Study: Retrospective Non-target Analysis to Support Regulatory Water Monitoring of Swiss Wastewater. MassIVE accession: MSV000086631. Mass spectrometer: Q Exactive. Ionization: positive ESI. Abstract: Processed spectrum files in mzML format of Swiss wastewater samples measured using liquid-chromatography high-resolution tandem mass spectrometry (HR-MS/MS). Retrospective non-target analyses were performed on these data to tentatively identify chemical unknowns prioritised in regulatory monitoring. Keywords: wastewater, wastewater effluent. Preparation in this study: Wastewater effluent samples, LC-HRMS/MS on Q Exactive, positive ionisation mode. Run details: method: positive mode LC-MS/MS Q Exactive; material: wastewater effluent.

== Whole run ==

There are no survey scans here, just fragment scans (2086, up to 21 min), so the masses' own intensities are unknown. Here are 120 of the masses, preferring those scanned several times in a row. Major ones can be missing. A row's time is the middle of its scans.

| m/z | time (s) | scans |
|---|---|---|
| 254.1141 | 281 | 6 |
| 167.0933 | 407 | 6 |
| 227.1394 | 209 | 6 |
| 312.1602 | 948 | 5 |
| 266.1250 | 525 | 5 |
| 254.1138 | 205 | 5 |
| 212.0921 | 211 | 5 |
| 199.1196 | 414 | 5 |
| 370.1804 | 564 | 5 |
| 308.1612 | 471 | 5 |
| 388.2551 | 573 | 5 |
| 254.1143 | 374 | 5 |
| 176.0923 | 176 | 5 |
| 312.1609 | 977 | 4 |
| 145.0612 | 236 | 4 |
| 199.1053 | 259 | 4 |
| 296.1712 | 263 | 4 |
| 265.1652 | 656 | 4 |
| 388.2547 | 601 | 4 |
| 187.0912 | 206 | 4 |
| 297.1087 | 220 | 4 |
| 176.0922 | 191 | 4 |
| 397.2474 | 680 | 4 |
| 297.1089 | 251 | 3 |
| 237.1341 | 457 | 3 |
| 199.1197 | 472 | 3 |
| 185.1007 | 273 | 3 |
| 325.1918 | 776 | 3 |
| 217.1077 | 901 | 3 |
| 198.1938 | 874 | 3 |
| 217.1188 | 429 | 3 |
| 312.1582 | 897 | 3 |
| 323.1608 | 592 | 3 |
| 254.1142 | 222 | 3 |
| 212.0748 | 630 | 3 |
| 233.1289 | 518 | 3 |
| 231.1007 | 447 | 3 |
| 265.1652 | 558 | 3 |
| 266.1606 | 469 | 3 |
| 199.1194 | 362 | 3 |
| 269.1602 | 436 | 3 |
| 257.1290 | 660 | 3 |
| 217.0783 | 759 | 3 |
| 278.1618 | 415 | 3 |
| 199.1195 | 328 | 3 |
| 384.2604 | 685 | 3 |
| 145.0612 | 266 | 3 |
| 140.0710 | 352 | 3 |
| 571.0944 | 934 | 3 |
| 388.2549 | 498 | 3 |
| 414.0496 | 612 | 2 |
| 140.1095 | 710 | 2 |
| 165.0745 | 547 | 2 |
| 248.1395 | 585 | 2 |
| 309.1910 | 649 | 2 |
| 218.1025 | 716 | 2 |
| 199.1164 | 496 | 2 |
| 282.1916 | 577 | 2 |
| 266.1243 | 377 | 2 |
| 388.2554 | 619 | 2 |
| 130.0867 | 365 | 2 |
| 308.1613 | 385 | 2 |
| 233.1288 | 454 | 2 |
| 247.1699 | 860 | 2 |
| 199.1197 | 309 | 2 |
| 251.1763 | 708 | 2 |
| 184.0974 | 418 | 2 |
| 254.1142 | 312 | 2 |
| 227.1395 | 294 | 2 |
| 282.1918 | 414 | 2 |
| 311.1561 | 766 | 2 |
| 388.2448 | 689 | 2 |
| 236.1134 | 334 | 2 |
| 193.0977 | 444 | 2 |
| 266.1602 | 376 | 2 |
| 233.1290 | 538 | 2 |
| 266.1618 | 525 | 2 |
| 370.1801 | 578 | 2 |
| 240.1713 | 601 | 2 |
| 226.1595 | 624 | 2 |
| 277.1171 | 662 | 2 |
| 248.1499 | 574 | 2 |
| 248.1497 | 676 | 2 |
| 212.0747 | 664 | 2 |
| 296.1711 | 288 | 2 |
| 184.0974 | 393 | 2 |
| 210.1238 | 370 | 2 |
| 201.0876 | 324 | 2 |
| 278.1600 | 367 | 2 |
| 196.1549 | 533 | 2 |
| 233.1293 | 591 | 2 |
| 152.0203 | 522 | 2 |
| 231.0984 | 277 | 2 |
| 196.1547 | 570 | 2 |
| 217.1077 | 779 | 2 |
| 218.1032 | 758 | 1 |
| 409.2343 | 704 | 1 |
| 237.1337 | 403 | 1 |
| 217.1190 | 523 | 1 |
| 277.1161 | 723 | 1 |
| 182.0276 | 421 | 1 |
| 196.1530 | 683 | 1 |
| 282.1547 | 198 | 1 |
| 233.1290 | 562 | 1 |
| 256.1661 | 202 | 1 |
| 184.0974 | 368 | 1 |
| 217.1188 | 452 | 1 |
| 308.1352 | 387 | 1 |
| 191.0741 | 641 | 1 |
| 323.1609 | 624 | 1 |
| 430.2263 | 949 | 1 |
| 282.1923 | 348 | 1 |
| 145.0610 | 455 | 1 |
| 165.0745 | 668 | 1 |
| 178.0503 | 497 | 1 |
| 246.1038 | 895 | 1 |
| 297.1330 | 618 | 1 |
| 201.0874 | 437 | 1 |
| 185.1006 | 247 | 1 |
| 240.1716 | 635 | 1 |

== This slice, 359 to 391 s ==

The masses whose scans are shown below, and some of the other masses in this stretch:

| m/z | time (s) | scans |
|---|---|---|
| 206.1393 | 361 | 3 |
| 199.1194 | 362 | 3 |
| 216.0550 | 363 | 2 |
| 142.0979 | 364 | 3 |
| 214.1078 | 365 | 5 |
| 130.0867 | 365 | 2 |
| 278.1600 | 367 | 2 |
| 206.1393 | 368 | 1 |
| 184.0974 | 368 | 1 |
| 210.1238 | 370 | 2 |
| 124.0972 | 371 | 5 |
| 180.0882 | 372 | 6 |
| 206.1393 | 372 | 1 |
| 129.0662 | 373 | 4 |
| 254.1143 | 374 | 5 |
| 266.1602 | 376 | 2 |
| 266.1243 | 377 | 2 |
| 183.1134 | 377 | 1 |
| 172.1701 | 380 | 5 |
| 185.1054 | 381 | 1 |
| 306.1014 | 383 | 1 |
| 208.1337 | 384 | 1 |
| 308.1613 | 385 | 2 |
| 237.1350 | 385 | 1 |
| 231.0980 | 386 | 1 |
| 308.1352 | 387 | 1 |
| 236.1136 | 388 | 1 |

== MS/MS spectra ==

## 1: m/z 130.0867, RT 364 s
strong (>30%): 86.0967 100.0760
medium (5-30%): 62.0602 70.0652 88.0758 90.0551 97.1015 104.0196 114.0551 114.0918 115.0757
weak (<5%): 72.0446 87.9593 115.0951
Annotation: Likely formula C6H11NO2 ([M+H]+, ion C6H12NO2+).
Peaks: m/z 62.0602 C2H8NO+; m/z 70.0652 C4H8N+; m/z 72.0446 C3H6NO+; m/z 86.0967 C5H12N+; m/z 88.0758 C4H10NO+; m/z 90.0551 C3H8NO2+; m/z 100.0760 C5H10NO+; m/z 114.0551 C5H8NO2+

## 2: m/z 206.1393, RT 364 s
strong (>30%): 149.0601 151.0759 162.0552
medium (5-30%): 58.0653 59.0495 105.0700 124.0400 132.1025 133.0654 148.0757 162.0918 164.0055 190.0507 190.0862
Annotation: Fragments with one fitting formula: 132.1025 C6H14NO2+, 59.0495 C3H7O+, 58.0653 C3H8N+.

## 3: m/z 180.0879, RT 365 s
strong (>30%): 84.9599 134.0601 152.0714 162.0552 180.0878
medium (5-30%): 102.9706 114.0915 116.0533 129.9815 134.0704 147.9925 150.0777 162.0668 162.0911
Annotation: Tentative composition C7H10N5O+. This spectrum alone may not be enough to confirm it.

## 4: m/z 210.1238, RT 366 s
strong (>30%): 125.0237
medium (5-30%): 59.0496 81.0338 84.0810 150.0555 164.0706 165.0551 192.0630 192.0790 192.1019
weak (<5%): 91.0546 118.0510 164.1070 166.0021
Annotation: Fragments with one fitting formula: 84.0810 C5H10N+, 81.0338 C5H5O+, 59.0496 C3H7O+.

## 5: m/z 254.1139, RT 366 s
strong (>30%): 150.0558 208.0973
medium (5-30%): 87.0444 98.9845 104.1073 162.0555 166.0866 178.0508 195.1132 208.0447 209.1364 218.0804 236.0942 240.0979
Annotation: Tentative composition C11H16N3O4+. A better scan would help confirm this.

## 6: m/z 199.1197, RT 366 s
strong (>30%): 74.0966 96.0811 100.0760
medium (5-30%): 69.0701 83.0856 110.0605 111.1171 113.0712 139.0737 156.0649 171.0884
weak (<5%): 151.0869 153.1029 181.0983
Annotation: Likely formula C8H14N4O2 ([M+H]+, ion C8H15N4O2+).
Peaks: m/z 69.0701 C5H9+; m/z 74.0966 C4H12N+; m/z 83.0856 C6H11+; m/z 96.0811 C6H10N+; m/z 100.0760 C5H10NO+; m/z 110.0605 C6H8NO+; m/z 113.0712 C5H9N2O+; m/z 139.0737 C6H9N3O+•; m/z 171.0884 C6H11N4O2+

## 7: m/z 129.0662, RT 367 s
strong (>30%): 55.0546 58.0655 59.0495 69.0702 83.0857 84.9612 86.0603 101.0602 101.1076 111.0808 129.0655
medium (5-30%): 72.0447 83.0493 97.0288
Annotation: Likely formula C5H8N2O2 ([M+H]+, ion C5H9N2O2+).

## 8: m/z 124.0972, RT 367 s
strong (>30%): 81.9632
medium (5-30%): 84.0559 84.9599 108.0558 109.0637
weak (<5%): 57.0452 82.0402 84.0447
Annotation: Unknown.

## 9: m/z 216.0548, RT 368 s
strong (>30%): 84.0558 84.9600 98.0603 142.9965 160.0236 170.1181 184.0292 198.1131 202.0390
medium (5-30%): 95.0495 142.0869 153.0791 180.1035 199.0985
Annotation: Precursor loses CH4O to 184.0292. Fragments with one fitting formula: 98.0603 C5H8NO+, 95.0495 C6H7O+, 84.0558 C3H6N3+.

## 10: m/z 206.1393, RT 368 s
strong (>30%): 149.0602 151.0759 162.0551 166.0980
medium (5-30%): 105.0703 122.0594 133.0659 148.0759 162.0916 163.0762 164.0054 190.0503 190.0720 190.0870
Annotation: Unassigned.

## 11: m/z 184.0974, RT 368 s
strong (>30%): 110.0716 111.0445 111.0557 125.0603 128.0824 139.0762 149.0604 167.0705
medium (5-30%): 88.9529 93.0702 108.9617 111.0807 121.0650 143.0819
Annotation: Tentative composition C9H14NO3+.
Peaks: m/z 93.0702 C7H9+; m/z 111.0445 C6H7O2+; m/z 111.0807 C7H11O+; m/z 121.0650 C8H9O+; m/z 125.0603 C7H9O2+; m/z 139.0762 C8H11O2+; m/z 149.0604 C9H9O2+; m/z 167.0705 C9H11O3+

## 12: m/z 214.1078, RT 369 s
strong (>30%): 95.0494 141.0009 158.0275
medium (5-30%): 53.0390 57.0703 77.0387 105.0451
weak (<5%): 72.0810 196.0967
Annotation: Tentative composition C10H16NO4+. This spectrum alone may not be enough to confirm it. Much of the strong signal is not assigned to this ion.

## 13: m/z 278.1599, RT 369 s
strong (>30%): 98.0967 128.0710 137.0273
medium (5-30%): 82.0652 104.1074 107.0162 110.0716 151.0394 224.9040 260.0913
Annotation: Precursor loses C6H12O6 to 98.0967. Fragments with one fitting formula: 128.0710 C6H10NO2+, 110.0716 C5H8N3+, 104.1074 C5H14NO+, 98.0967 C6H12N+, 82.0652 C5H8N+. Commonly read as 110.0716 (histidine immonium), though other structures fit.

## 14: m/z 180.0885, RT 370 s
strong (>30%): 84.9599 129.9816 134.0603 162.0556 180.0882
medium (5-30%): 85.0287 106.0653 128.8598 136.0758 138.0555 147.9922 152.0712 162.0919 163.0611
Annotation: Tentative composition C7H10N5O+. This spectrum alone may not be enough to confirm it.

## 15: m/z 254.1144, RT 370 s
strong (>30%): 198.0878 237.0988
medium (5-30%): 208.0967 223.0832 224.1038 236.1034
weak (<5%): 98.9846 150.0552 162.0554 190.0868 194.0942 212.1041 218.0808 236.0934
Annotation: The ion is C11H16N3O4+. A better scan would help confirm this.
Peaks: m/z 198.0878 C8H12N3O3+; m/z 212.1041 C9H14N3O3+; m/z 224.1038 C10H14N3O3+; m/z 236.1034 C11H14N3O3+

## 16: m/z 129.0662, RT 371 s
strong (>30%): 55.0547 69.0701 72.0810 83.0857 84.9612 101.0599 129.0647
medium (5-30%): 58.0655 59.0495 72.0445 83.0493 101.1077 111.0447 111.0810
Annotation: The ion is C5H9N2O2+.

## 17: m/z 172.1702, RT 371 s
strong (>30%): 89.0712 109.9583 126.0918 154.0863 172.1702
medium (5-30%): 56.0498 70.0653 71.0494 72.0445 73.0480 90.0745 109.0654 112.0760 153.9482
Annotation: Tentative composition C10H22NO+. Much of the strong signal is not assigned to this ion.

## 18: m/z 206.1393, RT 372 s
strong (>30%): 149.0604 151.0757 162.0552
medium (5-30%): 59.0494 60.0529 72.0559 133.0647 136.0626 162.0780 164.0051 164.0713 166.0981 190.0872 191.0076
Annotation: Tentative composition C9H20NO4+. This spectrum alone may not be enough to confirm it. Much of the strong signal is not assigned to this ion.

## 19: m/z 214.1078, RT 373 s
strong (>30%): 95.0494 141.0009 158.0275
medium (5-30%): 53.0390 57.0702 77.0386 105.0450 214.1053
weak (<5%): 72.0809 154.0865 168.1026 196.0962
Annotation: Tentative composition C10H16NO4+. This spectrum alone may not be enough to confirm it. Much of the strong signal is not assigned to this ion.

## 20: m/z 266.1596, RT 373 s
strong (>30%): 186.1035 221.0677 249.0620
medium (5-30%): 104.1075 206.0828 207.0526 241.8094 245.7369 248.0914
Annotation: Tentative composition C11H24NO6+. A better scan would help confirm this. Much of the strong signal is not assigned to this ion.

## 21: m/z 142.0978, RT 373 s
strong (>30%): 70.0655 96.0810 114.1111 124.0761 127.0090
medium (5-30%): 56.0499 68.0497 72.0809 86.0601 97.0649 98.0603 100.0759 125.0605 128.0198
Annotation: Likely formula C6H11N3O ([M+H]+, ion C6H12N3O+).

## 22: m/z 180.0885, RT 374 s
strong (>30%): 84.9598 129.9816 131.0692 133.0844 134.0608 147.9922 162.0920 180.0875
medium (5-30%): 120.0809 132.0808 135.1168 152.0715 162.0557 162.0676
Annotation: Tentative composition C7H10N5O+. This spectrum alone may not be enough to confirm it.

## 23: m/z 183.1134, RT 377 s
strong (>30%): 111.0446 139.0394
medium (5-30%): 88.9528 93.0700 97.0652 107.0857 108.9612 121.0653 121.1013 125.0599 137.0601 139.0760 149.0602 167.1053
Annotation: Tentative composition C9H15N2O2+. Much of the strong signal is not assigned to this ion.

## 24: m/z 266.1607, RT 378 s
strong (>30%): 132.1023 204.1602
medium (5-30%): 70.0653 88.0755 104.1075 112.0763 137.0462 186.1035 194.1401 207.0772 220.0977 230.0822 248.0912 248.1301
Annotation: Tentative composition C11H24NO6+.
Peaks: m/z 70.0653 C4H8N+; m/z 88.0755 C4H10NO+; m/z 104.1075 C5H14NO+; m/z 112.0763 C6H10NO+; m/z 132.1023 C6H14NO2+; m/z 194.1401 C8H20NO4+; m/z 204.1602 C10H22NO3+
Candidates for C11H23NO6 [M+H]+, with the chance of each: 0.10 NCCOCCOCCOCCOCCC(=O)O; 0.90 not listed

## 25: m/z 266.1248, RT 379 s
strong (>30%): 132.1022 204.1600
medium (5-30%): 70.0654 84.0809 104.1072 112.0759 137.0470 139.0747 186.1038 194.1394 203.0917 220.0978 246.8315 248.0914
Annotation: Fragments with one fitting formula: 132.1022 C6H14NO2+, 112.0759 C6H10NO+, 104.1072 C5H14NO+, 84.0809 C5H10N+, 70.0654 C4H8N+. Commonly read as 70.0654 (proline immonium), though other structures fit.

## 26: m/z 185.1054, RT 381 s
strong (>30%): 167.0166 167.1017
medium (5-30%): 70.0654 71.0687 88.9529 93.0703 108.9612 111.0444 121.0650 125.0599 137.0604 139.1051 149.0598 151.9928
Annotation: Fragments with one fitting formula: 125.0599 C7H9O2+, 111.0444 C6H7O2+, 93.0703 C7H9+, 70.0654 C4H8N+.

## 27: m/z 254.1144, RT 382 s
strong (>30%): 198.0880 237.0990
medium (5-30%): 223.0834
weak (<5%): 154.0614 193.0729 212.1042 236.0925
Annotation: The ion is C11H16N3O4+. A better scan would help confirm this.
Peaks: m/z 198.0880 C8H12N3O3+; m/z 212.1042 C9H14N3O3+

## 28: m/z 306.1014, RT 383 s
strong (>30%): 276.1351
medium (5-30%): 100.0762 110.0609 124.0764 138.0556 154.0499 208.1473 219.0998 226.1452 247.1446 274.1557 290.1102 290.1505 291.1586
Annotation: Precursor loses SO3 to 226.1452. Fragments with one fitting formula: 138.0556 C7H8NO2+, 124.0764 C7H10NO+, 100.0762 C5H10NO+.

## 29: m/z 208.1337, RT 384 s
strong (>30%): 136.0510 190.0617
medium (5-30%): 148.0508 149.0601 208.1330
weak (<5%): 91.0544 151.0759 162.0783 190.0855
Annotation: The ion is C12H18NO2+. A better scan would help confirm this.

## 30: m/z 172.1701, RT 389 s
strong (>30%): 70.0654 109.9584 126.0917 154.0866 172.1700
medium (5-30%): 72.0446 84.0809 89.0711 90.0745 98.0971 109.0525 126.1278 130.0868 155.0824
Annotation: Tentative composition C10H22NO+.

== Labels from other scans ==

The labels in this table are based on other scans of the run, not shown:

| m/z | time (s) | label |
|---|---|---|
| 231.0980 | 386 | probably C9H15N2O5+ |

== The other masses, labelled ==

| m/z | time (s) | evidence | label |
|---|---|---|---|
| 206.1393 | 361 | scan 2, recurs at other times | no label (perhaps background, or a peak's tail) |
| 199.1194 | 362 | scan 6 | probably C8H14N4O2 [M+H]+ |
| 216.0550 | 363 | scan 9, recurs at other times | no label (perhaps background, or a peak's tail) |
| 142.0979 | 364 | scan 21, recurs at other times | probably C6H11N3O [M+H]+ (perhaps background, or a peak's tail) |
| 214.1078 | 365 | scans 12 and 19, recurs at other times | tentatively C10H16NO4+ (the spectrum may be mixed) (perhaps background, or a peak's tail) |
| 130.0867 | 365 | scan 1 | probably C6H11NO2 [M+H]+ |
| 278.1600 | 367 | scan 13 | no label |
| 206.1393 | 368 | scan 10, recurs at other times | no label (perhaps background, or a peak's tail) |
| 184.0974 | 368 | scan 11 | tentatively C9H14NO3+ |
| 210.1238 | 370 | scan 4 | no label |
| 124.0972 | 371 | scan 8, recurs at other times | no label (perhaps background, or a peak's tail) |
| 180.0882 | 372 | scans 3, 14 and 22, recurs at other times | tentatively C7H10N5O+ (perhaps background, or a peak's tail) |
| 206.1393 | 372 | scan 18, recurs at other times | tentatively C9H20NO4+ (the spectrum may be mixed) (perhaps background, or a peak's tail) |
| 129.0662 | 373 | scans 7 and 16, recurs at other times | probably C5H8N2O2 [M+H]+ (perhaps background, or a peak's tail) |
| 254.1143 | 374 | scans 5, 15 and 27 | tentatively C11H16N3O4+ |
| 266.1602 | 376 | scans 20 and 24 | tentatively C11H24NO6+ (the spectrum may be mixed) |
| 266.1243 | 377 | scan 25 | no label |
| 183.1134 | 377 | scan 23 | tentatively C9H15N2O2+ (the spectrum may be mixed) |
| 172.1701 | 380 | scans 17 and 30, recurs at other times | tentatively C10H22NO+ (the spectrum may be mixed) (perhaps background, or a peak's tail) |
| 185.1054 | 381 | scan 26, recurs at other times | no label (perhaps background, or a peak's tail) |
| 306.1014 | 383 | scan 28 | no label |
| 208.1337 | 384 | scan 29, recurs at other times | probably C12H18NO2+ (perhaps background, or a peak's tail) |
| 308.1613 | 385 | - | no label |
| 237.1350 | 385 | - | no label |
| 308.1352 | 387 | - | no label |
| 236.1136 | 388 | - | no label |